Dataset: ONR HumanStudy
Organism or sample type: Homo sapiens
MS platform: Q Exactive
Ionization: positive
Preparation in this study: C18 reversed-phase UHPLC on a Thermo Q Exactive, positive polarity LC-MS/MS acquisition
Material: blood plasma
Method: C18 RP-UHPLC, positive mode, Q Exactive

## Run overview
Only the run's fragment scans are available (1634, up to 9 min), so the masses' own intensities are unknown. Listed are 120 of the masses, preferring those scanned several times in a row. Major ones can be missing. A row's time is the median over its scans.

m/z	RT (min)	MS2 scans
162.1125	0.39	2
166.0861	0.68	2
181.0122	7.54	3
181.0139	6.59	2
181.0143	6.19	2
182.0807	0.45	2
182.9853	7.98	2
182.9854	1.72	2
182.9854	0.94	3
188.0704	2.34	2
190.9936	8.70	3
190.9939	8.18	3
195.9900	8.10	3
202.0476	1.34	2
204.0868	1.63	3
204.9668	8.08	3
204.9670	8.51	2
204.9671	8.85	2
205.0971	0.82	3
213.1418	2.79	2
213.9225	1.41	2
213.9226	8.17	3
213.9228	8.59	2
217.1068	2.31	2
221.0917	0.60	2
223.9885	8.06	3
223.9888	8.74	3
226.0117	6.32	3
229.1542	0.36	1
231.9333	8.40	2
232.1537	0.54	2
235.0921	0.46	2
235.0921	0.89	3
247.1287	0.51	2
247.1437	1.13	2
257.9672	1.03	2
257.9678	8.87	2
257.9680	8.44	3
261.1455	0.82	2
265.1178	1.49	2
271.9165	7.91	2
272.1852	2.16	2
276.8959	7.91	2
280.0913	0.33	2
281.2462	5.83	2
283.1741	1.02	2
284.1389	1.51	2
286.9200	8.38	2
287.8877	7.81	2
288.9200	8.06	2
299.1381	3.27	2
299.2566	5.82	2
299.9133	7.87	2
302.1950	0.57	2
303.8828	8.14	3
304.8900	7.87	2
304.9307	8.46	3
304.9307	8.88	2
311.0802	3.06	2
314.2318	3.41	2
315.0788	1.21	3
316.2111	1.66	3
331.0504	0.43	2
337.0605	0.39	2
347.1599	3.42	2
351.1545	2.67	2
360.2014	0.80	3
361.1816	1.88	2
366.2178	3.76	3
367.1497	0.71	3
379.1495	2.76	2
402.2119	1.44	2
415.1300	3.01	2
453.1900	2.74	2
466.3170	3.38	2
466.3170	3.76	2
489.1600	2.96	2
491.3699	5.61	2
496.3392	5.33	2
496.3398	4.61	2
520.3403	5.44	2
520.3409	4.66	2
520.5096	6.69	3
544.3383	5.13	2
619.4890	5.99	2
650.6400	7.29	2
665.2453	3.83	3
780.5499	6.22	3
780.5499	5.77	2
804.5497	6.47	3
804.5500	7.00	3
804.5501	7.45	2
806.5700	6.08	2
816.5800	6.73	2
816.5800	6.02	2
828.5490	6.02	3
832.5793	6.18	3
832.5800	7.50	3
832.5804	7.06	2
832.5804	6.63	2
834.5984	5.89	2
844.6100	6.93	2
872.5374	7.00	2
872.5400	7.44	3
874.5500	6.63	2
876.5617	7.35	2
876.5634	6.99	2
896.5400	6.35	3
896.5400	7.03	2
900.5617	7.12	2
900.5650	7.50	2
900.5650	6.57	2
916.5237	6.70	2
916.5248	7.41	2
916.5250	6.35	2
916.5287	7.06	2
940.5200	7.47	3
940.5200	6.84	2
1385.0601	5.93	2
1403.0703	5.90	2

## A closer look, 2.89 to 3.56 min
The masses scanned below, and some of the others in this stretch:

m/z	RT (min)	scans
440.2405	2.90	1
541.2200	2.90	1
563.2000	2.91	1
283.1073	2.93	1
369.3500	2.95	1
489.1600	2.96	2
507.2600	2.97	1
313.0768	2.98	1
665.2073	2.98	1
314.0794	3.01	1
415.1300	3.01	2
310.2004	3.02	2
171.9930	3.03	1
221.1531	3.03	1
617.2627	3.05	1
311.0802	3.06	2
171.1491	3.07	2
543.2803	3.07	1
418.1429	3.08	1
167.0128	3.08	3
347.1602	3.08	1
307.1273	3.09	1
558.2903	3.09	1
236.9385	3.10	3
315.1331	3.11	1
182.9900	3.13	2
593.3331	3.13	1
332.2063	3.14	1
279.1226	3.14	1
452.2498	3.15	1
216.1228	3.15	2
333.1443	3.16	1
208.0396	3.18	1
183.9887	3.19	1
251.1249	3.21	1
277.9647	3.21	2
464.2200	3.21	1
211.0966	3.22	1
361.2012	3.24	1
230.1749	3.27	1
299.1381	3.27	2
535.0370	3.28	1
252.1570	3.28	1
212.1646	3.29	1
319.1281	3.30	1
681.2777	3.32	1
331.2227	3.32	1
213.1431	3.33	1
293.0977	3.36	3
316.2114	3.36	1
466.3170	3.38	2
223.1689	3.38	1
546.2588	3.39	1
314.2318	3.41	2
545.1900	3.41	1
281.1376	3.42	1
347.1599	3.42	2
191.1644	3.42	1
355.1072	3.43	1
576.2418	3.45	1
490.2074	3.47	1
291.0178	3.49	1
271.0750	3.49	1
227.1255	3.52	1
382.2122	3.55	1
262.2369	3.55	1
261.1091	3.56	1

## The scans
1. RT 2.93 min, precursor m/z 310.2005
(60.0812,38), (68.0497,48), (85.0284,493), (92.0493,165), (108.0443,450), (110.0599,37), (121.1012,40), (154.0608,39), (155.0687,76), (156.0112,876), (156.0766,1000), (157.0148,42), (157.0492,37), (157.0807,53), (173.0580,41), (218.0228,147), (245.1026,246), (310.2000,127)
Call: acylcarnitine; CAR 10:3; C17H27NO4; [M+H]+.
Peaks: 68.0497 C4H6N+; 85.0284 C4H5O2+; 92.0493 C6H6N+; 108.0443 C6H6NO+; 310.2000 C17H28NO4+ (precursor)

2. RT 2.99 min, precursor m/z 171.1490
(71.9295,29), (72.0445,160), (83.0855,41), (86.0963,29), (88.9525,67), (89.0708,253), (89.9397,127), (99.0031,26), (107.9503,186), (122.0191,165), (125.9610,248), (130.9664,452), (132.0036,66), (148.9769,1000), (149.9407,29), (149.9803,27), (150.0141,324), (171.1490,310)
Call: Tentative composition C9H19N2O+. A better scan would help confirm this. Much of the strong signal is not assigned to this ion.

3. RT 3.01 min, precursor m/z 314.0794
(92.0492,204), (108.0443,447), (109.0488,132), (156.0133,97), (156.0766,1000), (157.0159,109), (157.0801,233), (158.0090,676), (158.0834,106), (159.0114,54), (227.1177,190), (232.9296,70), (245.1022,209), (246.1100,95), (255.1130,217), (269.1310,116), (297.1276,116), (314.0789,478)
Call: Tentative formulas, best first: C12H16N3O5S+, score 0.22. Fragments with one fitting formula: 92.0492 C6H6N+.

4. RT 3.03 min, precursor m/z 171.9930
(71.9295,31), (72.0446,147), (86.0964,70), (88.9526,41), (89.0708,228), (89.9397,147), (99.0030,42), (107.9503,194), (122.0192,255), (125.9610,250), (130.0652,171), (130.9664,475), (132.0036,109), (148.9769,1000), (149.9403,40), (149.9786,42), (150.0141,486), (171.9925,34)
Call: Likely inorganic or metal-containing ion. A better scan would help confirm this.

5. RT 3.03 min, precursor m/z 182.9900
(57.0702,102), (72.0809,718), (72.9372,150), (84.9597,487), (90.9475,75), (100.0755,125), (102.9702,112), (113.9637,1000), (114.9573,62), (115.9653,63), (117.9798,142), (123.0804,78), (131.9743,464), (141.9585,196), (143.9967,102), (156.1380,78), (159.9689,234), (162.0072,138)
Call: Likely inorganic or metal-containing ion.

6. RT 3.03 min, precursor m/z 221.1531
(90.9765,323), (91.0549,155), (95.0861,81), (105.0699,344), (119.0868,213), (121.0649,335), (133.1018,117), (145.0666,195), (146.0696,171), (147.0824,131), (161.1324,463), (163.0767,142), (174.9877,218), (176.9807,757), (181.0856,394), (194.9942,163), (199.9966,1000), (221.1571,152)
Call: Tentative composition C14H21O2+. Much of the strong signal is not assigned to this ion.

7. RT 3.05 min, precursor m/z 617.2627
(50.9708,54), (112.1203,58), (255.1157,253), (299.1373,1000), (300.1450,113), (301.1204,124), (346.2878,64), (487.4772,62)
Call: C33H37N4O8+; most likely C33H36N4O8 as [M+H]+. No structure assigned. Likely class: Tetrapyrroles and derivatives.
Ranked candidates for C33H36N4O8 [M+H]+: C=CC1=C(C)C(=Cc2[nH]c(Cc3[nH]c(C=C4NC(=O)C(C)C4=CC(=O)O)c(C)c3CCC(=O)O)c(CCC(=O)O)c2C)NC1=O (in silico): 0.08; C=CC1=C(C)C(=O)NC1=Cc1[nH]c(Cc2[nH]c(C=C3NC(=O)C(CC(=O)O)=C3C)c(C)c2CCC(=O)O)c(CCC(=O)O)c1C (in silico): 0.03; CC(=O)c1c(O)[nH]c(C=C2N=C(CC3=NC(=Cc4[nH]c(O)c(C(C)=O)c4C)C(C)=C3CCC(=O)O)C(CCC(=O)O)=C2C)c1C: 0.03; not listed: 0.86
Peaks: 255.1157 C20H15+; 299.1373 C17H19N2O3+; 300.1450 C14H22NO6+

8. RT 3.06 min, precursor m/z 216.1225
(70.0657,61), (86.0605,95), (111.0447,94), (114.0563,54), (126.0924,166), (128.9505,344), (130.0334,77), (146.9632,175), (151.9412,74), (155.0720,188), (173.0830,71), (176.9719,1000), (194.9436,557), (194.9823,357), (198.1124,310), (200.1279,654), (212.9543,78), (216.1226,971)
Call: Tentative composition C10H18NO4+. A better scan would help confirm this. Much of the strong signal is not assigned to this ion.

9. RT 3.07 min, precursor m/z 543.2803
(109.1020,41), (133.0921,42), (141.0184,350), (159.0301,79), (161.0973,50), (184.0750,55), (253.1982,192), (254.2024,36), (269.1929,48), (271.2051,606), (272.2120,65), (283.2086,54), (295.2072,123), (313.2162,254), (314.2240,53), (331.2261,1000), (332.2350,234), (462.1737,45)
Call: C27H43O11+; most likely C27H42O11 as [M+H]+. No structure assigned. Likely class: Steroids and steroid derivatives.
Ranked candidates for C27H42O11 [M+H]+: Cortolone-3-glucuronide, CC12CC(OC3OC(C(=O)O)C(O)C(O)C3O)CCC1CCC1C2C(=O)CC2(C)C1CCC2(O)C(O)CO: 0.49; CC12CCC(OC3OC(C(=O)O)C(O)C(O)C3O)CC1CCC1C2C(=O)CC2(C)C1CCC2(O)C(O)CO: 0.12; not listed: 0.39
Peaks: 109.1020 C8H13+; 141.0184 C6H5O4+; 271.2051 C19H27O+; 295.2072 C21H27O+; 313.2162 C21H29O2+; 331.2261 C21H31O3+; 332.2350 C21H32O3+•

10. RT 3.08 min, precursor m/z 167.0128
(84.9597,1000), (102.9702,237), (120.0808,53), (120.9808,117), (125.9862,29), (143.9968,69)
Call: Likely inorganic or metal-containing ion.

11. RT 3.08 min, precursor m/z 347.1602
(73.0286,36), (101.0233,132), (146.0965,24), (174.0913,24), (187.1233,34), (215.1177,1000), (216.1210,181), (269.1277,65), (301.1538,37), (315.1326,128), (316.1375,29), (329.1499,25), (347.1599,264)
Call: C18H23N2O5+; most likely C18H22N2O5 as [M+H]+. No structure assigned.
Peaks: 101.0233 C4H5O3+; 215.1177 C13H15N2O+; 269.1277 C16H17N2O2+; 315.1326 C17H19N2O4+; 347.1599 C18H23N2O5+ (precursor)

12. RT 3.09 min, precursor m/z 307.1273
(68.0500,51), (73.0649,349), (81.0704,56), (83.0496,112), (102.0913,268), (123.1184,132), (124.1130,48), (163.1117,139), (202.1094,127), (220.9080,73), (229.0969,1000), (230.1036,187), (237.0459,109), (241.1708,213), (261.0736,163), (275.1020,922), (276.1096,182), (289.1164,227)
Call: C15H19N2O5+; most likely C15H18N2O5 as [M+H]+. No structure assigned. A better scan would help confirm this.
Peaks: 68.0500 C4H6N+; 73.0649 C4H9O+; 81.0704 C6H9+; 83.0496 C5H7O+; 102.0913 C5H12NO+; 124.1130 C8H14N+; 163.1117 C11H15O+; 202.1094 C12H14N2O+•; 229.0969 C13H13N2O2+; 230.1036 C10H16NO5+; 261.0736 C14H13O5+; 275.1020 C14H15N2O4+; 276.1096 C14H16N2O4+•; 289.1164 C15H17N2O4+

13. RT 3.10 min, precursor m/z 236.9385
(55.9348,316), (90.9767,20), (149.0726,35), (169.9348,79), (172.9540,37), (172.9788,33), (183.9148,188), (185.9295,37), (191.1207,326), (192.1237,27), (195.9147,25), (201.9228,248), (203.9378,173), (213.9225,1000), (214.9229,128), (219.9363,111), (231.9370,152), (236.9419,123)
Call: Likely inorganic or metal-containing ion.

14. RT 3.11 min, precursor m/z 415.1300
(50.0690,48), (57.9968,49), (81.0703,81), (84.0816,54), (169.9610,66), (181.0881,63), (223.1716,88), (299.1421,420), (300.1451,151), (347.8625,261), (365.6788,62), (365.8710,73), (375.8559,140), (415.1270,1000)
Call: Fragments with one fitting formula: 84.0816 C5H10N+, 81.0703 C6H9+.

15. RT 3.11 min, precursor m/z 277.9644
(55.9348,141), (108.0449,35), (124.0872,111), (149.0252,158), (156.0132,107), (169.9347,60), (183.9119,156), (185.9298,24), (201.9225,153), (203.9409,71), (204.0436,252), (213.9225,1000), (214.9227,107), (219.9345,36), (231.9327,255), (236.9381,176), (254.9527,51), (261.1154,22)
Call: Likely inorganic or metal-containing ion.

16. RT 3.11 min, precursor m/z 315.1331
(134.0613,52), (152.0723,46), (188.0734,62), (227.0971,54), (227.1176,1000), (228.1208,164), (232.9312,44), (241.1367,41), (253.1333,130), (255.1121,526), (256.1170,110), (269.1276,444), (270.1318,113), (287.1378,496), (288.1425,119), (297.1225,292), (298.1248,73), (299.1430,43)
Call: C17H19N2O4+; most likely C17H18N2O4 as [M+H]+. No structure assigned. Likely class: Tetrapyrroles and derivatives.
Ranked candidates for C17H18N2O4 [M+H]+: C=CC1=C(C)C(=O)NC1=Cc1[nH]c(C=O)c(CCC(=O)O)c1C: 0.27; C=CC1=C(C)C(=Cc2[nH]c(C=O)c(CCC(=O)O)c2C)NC1=O: 0.06; not listed: 0.67
Peaks: 227.1176 C14H15N2O+; 253.1333 C16H17N2O+; 255.1121 C15H15N2O2+; 269.1276 C16H17N2O2+; 287.1378 C16H19N2O3+; 297.1225 C17H17N2O3+

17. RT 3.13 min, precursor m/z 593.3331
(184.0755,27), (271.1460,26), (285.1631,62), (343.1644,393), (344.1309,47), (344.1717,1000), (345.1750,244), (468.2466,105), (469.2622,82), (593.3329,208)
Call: C33H45N4O6+; most likely C33H44N4O6 as [M+H]+. No structure assigned. Likely class: Tetrapyrroles and derivatives.
Ranked candidates for C33H44N4O6 [M+H]+: CCC1=C(C)C(Cc2[nH]c(C=C3N=C(CC4NC(=O)C(C)C4CC)C(C)=C3CCC(=O)O)c(CCC(=O)O)c2C)NC1=O (in silico): 0.16; not listed: 0.84
Peaks: 285.1631 C22H21+; 343.1644 C19H23N2O4+; 344.1717 C19H24N2O4+•; 468.2466 C26H34N3O5+; 593.3329 C33H45N4O6+ (precursor)

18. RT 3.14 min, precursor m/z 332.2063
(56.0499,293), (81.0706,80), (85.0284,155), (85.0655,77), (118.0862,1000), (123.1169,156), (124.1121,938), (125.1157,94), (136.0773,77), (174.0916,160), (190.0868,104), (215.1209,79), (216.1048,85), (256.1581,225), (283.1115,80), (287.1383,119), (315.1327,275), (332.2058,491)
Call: C16H30NO6+; most likely C16H29NO6 as [M+H]+. No structure assigned. A better scan would help confirm this.
Peaks: 56.0499 C3H6N+; 81.0706 C6H9+; 85.0284 C4H5O2+; 85.0655 C5H9O+; 118.0862 C5H12NO2+; 123.1169 C9H15+; 124.1121 C8H14N+; 174.0916 C11H12NO+; 332.2058 C16H30NO6+ (precursor)

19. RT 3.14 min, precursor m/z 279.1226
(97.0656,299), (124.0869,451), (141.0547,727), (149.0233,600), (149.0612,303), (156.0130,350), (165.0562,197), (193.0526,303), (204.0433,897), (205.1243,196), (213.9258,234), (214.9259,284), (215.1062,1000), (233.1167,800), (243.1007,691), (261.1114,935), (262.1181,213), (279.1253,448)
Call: C15H19O5+; most likely C15H18O5 as [M+H]+. No structure assigned.
Peaks: 97.0656 C6H9O+; 141.0547 C7H9O3+; 149.0233 C8H5O3+; 215.1062 C14H15O2+; 233.1167 C14H17O3+; 243.1007 C15H15O3+; 261.1114 C15H17O4+; 262.1181 C15H18O4+•; 279.1253 C15H19O5+ (precursor)

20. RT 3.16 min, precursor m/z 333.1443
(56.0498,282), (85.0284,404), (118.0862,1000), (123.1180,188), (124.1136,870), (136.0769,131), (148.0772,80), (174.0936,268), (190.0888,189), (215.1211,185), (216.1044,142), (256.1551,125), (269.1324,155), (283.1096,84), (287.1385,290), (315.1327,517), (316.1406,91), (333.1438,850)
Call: Tentative composition C17H21N2O5+. This ion alone may not settle the call.
Peaks: 56.0498 C3H6N+; 85.0284 C4H5O2+; 118.0862 C5H12NO2+; 283.1096 C16H15N2O3+; 287.1385 C16H19N2O3+; 315.1327 C17H19N2O4+; 333.1438 C17H21N2O5+ (precursor)

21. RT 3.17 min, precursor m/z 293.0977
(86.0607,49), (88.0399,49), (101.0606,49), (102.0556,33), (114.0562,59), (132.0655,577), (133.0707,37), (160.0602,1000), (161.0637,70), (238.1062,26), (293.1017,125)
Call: EDTA, C10H16N2O8, [M+H]+, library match (level 2). SMILES O=C(O)CN(CCN(CC(=O)O)CC(=O)O)CC(=O)O. Compound class: Carboxylic acids and derivatives.
Peaks: 86.0607 C4H8NO+; 88.0399 C3H6NO2+; 102.0556 C4H8NO2+; 132.0655 C5H10NO3+; 160.0602 C6H10NO4+ (piece *CCN(CC(=O)O)CC(=O)O)

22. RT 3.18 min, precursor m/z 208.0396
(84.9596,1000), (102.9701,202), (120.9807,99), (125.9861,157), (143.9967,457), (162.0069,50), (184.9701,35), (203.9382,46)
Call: Probably not a sample metabolite as such: calcium adduct ion, CaC7H10N3O2+.

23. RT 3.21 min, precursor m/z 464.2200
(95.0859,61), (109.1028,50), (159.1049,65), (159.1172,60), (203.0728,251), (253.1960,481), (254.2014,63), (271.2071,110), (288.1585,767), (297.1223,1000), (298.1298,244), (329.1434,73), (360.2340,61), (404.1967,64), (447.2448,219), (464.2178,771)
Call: Tentative formulas, best first: C24H35NO6P+, score 0.23; C23H34N3O5S+, score 0.08. Fragments with one fitting formula: 159.1172 C12H15+, 95.0859 C7H11+.

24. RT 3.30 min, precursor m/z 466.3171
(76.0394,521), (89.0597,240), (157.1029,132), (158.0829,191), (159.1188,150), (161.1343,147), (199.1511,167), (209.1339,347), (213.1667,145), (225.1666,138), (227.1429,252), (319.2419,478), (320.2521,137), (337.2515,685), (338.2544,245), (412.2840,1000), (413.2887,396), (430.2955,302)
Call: C26H43NO6, seen as [M+H]+. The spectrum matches glycocholic acid, CC(CCC(=O)NCC(=O)O)C1CCC2C3C(O)CC4CC(O)CCC4(C)C3CC(O)C12C (MSI level 2).
Peaks: 76.0394 C2H6NO2+; 209.1339 C16H17+; 227.1429 C16H19O+; 319.2419 C24H31+; 337.2515 C24H33O+; 412.2840 C26H38NO3+; 430.2955 C26H40NO4+

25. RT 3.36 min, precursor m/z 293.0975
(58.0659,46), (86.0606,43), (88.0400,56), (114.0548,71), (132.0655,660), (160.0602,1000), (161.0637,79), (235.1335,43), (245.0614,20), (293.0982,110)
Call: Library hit: EDTA; C10H16N2O8; [M+H]+; O=C(O)CN(CCN(CC(=O)O)CC(=O)O)CC(=O)O. Compound class: Carboxylic acids and derivatives.
Peaks: 86.0606 C4H8NO+; 88.0400 C3H6NO2+; 114.0548 C5H8NO2+; 132.0655 C5H10NO3+; 160.0602 C6H10NO4+ (piece *CCN(CC(=O)O)CC(=O)O); 293.0982 C10H17N2O8+ (precursor)

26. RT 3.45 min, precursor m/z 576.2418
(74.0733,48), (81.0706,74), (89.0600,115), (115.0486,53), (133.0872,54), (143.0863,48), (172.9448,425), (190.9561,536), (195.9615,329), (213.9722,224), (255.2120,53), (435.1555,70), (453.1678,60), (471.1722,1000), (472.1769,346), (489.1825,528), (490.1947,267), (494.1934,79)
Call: Fragments with one fitting formula: 89.0600 C4H9O2+, 81.0706 C6H9+.

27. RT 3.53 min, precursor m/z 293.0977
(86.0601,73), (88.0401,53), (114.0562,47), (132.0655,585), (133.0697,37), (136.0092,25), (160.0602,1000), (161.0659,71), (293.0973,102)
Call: C10H16N2O8, seen as [M+H]+. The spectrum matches EDTA, O=C(O)CN(CCN(CC(=O)O)CC(=O)O)CC(=O)O (MSI level 2). Belongs to Organic acids and derivatives > Carboxylic acids and derivatives.
Peaks: 86.0601 C4H8NO+; 88.0401 C3H6NO2+; 132.0655 C5H10NO3+; 160.0602 C6H10NO4+ (piece *CCN(CC(=O)O)CC(=O)O); 293.0973 C10H17N2O8+ (precursor)

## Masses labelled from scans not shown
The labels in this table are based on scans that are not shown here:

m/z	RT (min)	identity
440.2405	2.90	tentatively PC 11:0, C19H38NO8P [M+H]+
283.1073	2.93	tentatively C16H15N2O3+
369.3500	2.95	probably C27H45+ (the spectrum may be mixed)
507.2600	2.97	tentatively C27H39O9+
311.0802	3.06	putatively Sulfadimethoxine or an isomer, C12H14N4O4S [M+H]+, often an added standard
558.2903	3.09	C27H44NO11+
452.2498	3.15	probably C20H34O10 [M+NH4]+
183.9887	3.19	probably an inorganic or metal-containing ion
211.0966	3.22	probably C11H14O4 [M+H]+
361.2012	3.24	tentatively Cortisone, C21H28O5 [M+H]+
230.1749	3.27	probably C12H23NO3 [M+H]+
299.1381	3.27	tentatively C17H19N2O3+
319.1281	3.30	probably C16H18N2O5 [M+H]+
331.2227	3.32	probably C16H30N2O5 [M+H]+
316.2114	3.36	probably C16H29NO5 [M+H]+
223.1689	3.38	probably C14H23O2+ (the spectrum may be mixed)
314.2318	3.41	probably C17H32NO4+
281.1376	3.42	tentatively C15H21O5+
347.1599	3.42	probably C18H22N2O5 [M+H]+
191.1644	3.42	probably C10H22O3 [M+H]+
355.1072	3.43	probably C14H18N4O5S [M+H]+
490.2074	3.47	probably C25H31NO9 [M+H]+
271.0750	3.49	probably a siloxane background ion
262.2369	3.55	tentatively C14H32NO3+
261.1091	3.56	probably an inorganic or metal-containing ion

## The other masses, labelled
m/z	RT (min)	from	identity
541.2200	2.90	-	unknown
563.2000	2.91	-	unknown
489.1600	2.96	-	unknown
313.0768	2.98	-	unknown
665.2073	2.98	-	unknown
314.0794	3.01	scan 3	unknown
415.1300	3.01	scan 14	unknown
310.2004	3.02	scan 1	CAR 10:3, C17H27NO4 [M+H]+
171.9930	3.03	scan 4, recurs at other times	probably an inorganic or metal-containing ion (perhaps background, or a peak's tail)
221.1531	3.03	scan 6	tentatively C14H21O2+ (the spectrum may be mixed)
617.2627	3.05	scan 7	probably C33H36N4O8 [M+H]+
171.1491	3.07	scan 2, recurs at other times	tentatively C9H19N2O+ (the spectrum may be mixed) (perhaps background, or a peak's tail)
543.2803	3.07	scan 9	probably C27H42O11 [M+H]+
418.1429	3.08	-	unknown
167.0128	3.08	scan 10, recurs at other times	probably an inorganic or metal-containing ion (perhaps background, or a peak's tail)
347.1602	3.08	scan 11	probably C18H22N2O5 [M+H]+
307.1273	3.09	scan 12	probably C15H18N2O5 [M+H]+
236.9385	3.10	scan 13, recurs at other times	probably an inorganic or metal-containing ion (perhaps background, or a peak's tail)
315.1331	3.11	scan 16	probably C17H18N2O4 [M+H]+
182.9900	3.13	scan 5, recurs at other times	probably an inorganic or metal-containing ion (perhaps background, or a peak's tail)
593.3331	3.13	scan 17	probably C33H44N4O6 [M+H]+
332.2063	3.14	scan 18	probably C16H29NO6 [M+H]+
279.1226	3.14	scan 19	probably C15H18O5 [M+H]+
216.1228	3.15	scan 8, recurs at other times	tentatively C10H18NO4+ (the spectrum may be mixed) (perhaps background, or a peak's tail)
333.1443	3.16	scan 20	tentatively C17H21N2O5+
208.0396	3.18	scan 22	probably a calcium adduct ion
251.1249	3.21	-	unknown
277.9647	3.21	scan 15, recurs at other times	probably an inorganic or metal-containing ion (perhaps background, or a peak's tail)
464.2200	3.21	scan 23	unknown
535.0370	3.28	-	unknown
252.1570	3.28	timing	probably [M+Na]+ of the molecule that gives 230.1749 (C12H23NO3)
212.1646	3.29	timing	probably [M+H-H2O]+ of the molecule that gives 230.1749 (C12H23NO3)
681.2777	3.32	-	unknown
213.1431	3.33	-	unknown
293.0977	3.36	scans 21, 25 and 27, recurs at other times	putatively EDTA, C10H16N2O8 [M+H]+, usually a lab contaminant (perhaps background, or a peak's tail)
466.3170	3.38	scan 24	putatively glycocholic acid, C26H43NO6 [M+H]+
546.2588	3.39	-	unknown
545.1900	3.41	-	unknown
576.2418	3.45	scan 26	unknown
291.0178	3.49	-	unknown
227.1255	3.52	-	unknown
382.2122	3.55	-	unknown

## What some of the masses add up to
- At 3.27 min, 3 masses probably come from one molecule, C12H23NO3: 230.1749 [M+H]+, 252.1570 [M+Na]+ and 212.1646 [M+H-H2O]+.